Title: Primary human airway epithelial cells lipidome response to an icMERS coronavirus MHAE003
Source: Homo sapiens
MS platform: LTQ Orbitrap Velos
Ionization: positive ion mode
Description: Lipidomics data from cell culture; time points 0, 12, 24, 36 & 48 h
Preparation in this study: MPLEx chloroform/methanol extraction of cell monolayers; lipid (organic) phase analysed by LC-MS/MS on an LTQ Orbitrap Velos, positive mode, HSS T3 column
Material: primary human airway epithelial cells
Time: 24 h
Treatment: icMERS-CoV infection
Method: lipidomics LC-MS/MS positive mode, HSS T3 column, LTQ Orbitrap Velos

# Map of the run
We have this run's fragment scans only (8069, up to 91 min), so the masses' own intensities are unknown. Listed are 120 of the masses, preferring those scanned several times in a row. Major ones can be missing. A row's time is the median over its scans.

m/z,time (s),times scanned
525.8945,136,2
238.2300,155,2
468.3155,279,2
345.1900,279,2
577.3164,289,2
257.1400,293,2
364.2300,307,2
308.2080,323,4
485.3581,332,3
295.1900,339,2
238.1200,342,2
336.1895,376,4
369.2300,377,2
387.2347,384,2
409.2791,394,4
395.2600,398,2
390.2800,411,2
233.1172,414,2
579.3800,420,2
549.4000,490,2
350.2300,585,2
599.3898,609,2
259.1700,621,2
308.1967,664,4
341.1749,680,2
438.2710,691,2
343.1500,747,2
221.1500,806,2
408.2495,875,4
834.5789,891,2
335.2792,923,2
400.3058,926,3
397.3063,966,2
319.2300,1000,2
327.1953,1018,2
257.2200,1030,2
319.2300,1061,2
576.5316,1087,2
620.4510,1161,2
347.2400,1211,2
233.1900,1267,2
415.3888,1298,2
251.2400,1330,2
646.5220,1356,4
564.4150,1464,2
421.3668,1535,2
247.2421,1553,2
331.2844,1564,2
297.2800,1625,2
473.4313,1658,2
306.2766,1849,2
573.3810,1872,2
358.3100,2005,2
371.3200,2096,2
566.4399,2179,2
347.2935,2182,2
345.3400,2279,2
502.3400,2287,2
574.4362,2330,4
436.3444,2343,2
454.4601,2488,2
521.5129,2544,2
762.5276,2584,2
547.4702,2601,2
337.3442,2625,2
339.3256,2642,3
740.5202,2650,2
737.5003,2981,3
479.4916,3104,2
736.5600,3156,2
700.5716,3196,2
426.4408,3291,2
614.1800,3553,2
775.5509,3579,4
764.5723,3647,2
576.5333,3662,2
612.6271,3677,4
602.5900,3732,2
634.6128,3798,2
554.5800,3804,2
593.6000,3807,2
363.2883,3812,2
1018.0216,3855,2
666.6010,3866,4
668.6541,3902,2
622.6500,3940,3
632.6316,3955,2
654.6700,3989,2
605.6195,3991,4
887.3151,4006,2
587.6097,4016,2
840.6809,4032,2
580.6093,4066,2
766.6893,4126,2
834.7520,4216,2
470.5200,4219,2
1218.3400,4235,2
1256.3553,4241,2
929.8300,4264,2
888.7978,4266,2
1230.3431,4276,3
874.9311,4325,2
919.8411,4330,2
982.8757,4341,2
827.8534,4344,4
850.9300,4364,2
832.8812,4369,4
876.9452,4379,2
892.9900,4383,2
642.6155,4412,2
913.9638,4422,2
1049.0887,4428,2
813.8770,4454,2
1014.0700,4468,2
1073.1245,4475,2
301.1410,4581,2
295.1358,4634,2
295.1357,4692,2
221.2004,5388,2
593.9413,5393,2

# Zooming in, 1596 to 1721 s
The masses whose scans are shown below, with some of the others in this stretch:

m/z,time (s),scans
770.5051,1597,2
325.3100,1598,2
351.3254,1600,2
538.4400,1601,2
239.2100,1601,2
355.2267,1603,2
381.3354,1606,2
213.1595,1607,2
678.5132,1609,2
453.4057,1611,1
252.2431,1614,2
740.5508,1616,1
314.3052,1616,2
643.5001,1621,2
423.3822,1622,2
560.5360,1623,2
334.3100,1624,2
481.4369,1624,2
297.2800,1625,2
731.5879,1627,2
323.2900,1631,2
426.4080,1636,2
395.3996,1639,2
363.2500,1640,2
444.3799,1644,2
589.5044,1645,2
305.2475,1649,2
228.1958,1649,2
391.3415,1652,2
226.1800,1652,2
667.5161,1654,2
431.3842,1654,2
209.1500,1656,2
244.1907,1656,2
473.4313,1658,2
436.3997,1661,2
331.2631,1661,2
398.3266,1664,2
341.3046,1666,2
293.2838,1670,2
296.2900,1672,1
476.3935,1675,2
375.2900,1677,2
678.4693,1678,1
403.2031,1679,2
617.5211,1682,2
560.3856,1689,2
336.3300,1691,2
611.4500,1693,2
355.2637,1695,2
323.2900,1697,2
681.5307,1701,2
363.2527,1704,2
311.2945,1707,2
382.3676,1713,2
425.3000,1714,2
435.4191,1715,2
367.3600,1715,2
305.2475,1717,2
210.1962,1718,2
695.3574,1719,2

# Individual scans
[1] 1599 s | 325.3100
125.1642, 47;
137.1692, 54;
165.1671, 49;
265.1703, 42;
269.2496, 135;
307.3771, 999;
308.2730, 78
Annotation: The ion is C21H41O2+. This scan alone may not settle the call. Some main peaks are unassigned, so the spectrum may be mixed.

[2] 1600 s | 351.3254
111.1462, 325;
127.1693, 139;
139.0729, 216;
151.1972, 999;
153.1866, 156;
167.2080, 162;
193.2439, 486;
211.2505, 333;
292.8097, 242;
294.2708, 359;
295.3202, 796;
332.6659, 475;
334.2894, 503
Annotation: The ion is C23H43O2+. This scan alone may not settle the call. Some main peaks are unassigned, so the spectrum may be mixed.

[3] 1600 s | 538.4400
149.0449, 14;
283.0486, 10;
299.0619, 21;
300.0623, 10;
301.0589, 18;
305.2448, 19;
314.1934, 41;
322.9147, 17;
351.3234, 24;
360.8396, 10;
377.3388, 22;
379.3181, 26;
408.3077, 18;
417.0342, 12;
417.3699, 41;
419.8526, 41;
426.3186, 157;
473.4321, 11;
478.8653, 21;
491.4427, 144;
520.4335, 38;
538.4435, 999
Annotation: Tentative composition C30H61NNaO5+. (p = 0.63).
Peak assignments:
- 149.0449 C5H9O5+
- 305.2448 C18H34NaO2+
- 314.1934 C14H29NNaO5+
- 377.3388 C23H46NaO2+ loss of C7H15NO3
- 379.3181 C22H44NaO3+ loss of C8H17NO2
- 408.3077 C22H43NNaO4+ loss of C8H18O
- 426.3186 C22H45NNaO5+ loss of C8H16
- 520.4335 C30H59NNaO4+ loss of H2O
- 538.4435 C30H61NNaO5+ precursor

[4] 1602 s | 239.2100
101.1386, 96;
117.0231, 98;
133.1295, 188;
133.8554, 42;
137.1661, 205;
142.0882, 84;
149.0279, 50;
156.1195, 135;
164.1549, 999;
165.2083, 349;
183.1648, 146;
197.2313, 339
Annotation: The ion is C14H27N2O+. This scan alone may not settle the call.

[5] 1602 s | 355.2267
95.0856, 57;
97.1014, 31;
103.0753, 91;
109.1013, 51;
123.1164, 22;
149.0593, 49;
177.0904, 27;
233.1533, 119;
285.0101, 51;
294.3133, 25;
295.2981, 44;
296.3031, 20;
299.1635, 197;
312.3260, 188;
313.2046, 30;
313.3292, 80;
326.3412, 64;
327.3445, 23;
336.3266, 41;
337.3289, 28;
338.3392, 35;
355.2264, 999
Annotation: Likely formula C23H30O3 ([M+H]+, ion C23H31O3+).

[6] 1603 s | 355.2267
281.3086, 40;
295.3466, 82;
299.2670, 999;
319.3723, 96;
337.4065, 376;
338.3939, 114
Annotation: Tentative composition C23H31O3+. This scan alone may not settle the call. Some main peaks are unassigned, so the spectrum may be mixed.

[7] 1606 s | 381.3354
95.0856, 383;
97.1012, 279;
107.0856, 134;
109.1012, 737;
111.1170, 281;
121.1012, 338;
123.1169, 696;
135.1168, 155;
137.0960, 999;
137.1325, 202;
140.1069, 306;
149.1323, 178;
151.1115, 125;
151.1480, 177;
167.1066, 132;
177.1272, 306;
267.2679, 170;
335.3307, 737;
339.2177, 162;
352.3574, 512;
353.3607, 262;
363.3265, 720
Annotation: Likely formula C24H44O3 ([M+H]+, ion C24H45O3+). (p = 0.80).
Peak assignments:
- 95.0856 C7H11+
- 97.1012 C7H13+
- 107.0856 C8H11+
- 109.1012 C8H13+
- 111.1170 C8H15+
- 121.1012 C9H13+
- 123.1169 C9H15+
- 135.1168 C10H15+
- 137.0960 C9H13O+
- 137.1325 C10H17+
- 149.1323 C11H17+
- 151.1115 C10H15O+
- 151.1480 C11H19+
- 167.1066 C10H15O2+
- 177.1272 C12H17O+
- 267.2679 C18H35O+ loss of C6H10O2
- 335.3307 C23H43O+ loss of CH2O2
- 363.3265 C24H43O2+ loss of H2O

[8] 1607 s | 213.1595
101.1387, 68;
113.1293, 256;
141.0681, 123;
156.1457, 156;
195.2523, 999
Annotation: The ion is C11H21N2O2+. This scan alone may not settle the call. Some main peaks are unassigned, so the spectrum may be mixed.

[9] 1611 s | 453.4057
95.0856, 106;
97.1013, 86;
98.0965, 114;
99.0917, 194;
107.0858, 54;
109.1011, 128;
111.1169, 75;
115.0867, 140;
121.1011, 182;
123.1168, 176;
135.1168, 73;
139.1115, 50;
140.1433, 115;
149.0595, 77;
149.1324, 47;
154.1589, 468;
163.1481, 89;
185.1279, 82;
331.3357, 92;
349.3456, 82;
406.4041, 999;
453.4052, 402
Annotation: Fragments with one fitting formula: 163.1481 C12H19+, 154.1589 C10H20N+, 140.1433 C9H18N+, 135.1168 C10H15+, 123.1168 C9H15+, 121.1011 C9H13+, 115.0867 C5H11N2O+, 111.1169 C8H15+, 109.1011 C8H13+, 107.0858 C8H11+, 99.0917 C5H11N2+, 98.0965 C6H12N+, 97.1013 C7H13+, 95.0856 C7H11+. Tentative formulas, best first: C27H53N2O3+ 0.29.

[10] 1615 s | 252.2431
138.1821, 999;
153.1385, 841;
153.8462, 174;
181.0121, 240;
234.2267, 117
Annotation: The ion is C15H30N3+. This scan alone may not settle the call. Some main peaks are unassigned, so the spectrum may be mixed.

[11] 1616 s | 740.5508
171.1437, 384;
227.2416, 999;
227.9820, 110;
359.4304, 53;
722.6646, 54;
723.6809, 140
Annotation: The ion is C38H78NO12+. This scan alone may not settle the call. Some main peaks are unassigned, so the spectrum may be mixed.

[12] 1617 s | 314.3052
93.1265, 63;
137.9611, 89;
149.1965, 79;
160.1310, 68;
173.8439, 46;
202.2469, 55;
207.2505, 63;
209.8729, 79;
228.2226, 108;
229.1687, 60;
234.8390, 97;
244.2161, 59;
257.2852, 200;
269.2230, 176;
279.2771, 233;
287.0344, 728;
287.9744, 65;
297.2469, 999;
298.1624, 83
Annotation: Tentative composition C19H40NO2+. Some main peaks are unassigned, so the spectrum may be mixed.

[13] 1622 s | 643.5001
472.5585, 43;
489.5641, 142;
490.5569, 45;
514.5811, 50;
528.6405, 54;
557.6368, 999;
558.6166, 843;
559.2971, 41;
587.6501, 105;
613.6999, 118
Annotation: Reads as inorganic or metal-containing ion. This scan alone may not settle the call. (p = 0.76)

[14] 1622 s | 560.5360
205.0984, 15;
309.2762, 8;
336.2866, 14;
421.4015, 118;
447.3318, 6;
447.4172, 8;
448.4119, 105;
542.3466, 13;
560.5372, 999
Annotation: Tentative formulas, best first: C37H70NO2+ 0.31.

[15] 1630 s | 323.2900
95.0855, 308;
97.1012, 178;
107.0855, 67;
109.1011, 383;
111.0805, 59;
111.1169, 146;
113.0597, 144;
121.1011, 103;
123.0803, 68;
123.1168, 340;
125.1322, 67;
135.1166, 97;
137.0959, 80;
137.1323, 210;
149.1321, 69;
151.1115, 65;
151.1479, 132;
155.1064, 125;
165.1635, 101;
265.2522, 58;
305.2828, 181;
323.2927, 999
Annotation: Fragments with one fitting formula: 123.1168 C9H15+, 121.1011 C9H13+, 111.1169 C8H15+, 109.1011 C8H13+, 107.0855 C8H11+, 97.1012 C7H13+, 95.0855 C7H11+. Tentative formulas, best first: C19H40NaO2+ 0.09.

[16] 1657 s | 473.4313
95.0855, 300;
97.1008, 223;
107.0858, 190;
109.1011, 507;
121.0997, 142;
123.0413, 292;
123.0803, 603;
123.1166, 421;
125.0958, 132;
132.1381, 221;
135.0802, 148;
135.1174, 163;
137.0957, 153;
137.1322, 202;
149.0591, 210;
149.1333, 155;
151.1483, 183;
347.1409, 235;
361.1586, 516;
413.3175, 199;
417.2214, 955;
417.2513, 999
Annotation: Fragments with one fitting formula: 151.1483 C11H19+, 149.1333 C11H17+, 137.1322 C10H17+, 135.1174 C10H15+, 132.1381 C7H18NO+, 123.1166 C9H15+, 109.1011 C8H13+, 107.0858 C8H11+, 97.1008 C7H13+, 95.0855 C7H11+.

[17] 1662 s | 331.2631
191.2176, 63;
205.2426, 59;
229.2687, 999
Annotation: The ion is C22H35O2+. This scan alone may not settle the call. Some main peaks are unassigned, so the spectrum may be mixed.

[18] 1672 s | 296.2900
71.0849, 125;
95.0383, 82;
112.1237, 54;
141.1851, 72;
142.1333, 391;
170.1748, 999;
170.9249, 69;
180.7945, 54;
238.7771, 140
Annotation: Fragments with one fitting formula: 71.0849 C5H11+.

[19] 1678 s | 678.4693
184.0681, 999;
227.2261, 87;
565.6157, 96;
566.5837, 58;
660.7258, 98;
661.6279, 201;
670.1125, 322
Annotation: Tentative composition C35H69NO9P+.

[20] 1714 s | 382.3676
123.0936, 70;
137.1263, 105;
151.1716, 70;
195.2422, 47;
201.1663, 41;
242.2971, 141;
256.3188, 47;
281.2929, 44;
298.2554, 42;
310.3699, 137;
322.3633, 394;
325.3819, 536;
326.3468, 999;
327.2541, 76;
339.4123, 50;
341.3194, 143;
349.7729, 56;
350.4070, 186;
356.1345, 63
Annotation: Tentative composition C24H48NO2+. This scan alone may not settle the call.

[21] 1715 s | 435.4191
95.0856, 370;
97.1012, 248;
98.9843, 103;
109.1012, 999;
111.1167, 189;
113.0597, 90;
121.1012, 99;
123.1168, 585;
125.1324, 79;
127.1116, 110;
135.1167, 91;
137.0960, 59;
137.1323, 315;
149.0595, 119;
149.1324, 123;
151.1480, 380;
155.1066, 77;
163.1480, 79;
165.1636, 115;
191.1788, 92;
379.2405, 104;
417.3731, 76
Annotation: Tentative formulas, best first: C29H55O2+ 0.63. Assuming C29H55O2+: assigned ions: 191.1788 C14H23+, 165.1636 C12H21+, 163.1480 C12H19+, 155.1066 C9H15O2+, 151.1480 C11H19+, 149.1324 C11H17+, 137.1323 C10H17+, 137.0960 C9H13O+, 135.1167 C10H15+, 127.1116 C8H15O+, 125.1324 C9H17+, 123.1168 C9H15+, 121.1012 C9H13+, 113.0597 C6H9O2+, 111.1167 C8H15+, 109.1012 C8H13+, 97.1012 C7H13+, 95.0856 C7H11+.

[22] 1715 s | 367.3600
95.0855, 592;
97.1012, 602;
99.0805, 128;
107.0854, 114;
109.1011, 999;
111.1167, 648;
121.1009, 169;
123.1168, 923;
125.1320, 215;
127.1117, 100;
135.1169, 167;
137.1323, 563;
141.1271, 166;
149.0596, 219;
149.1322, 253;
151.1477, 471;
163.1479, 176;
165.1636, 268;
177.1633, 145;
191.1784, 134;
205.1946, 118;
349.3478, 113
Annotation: Fragments with one fitting formula: 165.1636 C12H21+, 163.1479 C12H19+, 151.1477 C11H19+, 149.1322 C11H17+, 137.1323 C10H17+, 135.1169 C10H15+, 125.1320 C9H17+, 123.1168 C9H15+, 121.1009 C9H13+, 111.1167 C8H15+, 109.1011 C8H13+, 107.0854 C8H11+, 97.1012 C7H13+, 95.0855 C7H11+.

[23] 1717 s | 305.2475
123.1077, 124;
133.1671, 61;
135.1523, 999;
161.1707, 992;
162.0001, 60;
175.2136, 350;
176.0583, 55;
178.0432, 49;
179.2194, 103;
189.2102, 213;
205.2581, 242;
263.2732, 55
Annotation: The ion is C20H33O2+. This scan alone may not settle the call. Some main peaks are unassigned, so the spectrum may be mixed.

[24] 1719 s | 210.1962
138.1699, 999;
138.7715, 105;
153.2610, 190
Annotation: The ion is C12H24N3+. This scan alone may not settle the call. Some main peaks are unassigned, so the spectrum may be mixed.

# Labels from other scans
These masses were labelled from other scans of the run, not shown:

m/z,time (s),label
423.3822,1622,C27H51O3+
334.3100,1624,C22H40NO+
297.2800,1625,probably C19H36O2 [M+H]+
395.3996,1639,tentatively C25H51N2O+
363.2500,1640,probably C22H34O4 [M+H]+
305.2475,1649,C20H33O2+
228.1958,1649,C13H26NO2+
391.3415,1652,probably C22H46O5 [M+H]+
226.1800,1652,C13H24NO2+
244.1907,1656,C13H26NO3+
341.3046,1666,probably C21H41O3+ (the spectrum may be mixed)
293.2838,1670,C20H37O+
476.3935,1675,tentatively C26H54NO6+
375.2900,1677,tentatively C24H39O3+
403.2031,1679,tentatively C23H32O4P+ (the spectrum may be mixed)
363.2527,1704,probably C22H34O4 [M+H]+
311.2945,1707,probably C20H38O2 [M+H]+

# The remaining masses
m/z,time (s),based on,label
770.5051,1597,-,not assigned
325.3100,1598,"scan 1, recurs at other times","probably C21H41O2+ (the spectrum may be mixed) (perhaps background, or a peak's tail)"
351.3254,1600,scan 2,probably C23H43O2+ (the spectrum may be mixed)
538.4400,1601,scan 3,tentatively C30H61NNaO5+
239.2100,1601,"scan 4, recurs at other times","probably C14H27N2O+ (perhaps background, or a peak's tail)"
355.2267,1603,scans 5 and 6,probably C23H30O3 [M+H]+
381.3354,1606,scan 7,probably C24H44O3 [M+H]+
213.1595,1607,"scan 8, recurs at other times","probably C11H21N2O2+ (the spectrum may be mixed) (perhaps background, or a peak's tail)"
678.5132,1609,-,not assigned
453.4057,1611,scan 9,not assigned
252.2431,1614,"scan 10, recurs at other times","probably C15H30N3+ (the spectrum may be mixed) (perhaps background, or a peak's tail)"
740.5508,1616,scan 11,probably C38H78NO12+ (the spectrum may be mixed)
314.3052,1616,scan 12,tentatively C19H40NO2+ (the spectrum may be mixed)
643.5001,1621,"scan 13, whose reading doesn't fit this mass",not assigned
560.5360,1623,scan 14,not assigned
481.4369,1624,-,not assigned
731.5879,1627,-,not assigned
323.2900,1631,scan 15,not assigned
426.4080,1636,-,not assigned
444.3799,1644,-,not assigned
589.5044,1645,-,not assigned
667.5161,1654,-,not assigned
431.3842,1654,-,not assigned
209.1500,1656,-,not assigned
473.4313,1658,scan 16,not assigned
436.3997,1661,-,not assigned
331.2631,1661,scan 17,probably C22H35O2+ (the spectrum may be mixed)
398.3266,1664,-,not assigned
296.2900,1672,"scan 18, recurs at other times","not assigned (perhaps background, or a peak's tail)"
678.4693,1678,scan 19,tentatively C35H69NO9P+
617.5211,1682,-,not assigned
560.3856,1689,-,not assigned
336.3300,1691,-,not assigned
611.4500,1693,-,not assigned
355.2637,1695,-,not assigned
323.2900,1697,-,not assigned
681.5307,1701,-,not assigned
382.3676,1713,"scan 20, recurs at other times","tentatively C24H48NO2+ (perhaps background, or a peak's tail)"
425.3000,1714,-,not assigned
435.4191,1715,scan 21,not assigned
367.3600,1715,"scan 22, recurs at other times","not assigned (perhaps background, or a peak's tail)"
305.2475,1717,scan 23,probably C20H33O2+ (the spectrum may be mixed)
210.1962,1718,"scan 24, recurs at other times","probably C12H24N3+ (the spectrum may be mixed) (perhaps background, or a peak's tail)"
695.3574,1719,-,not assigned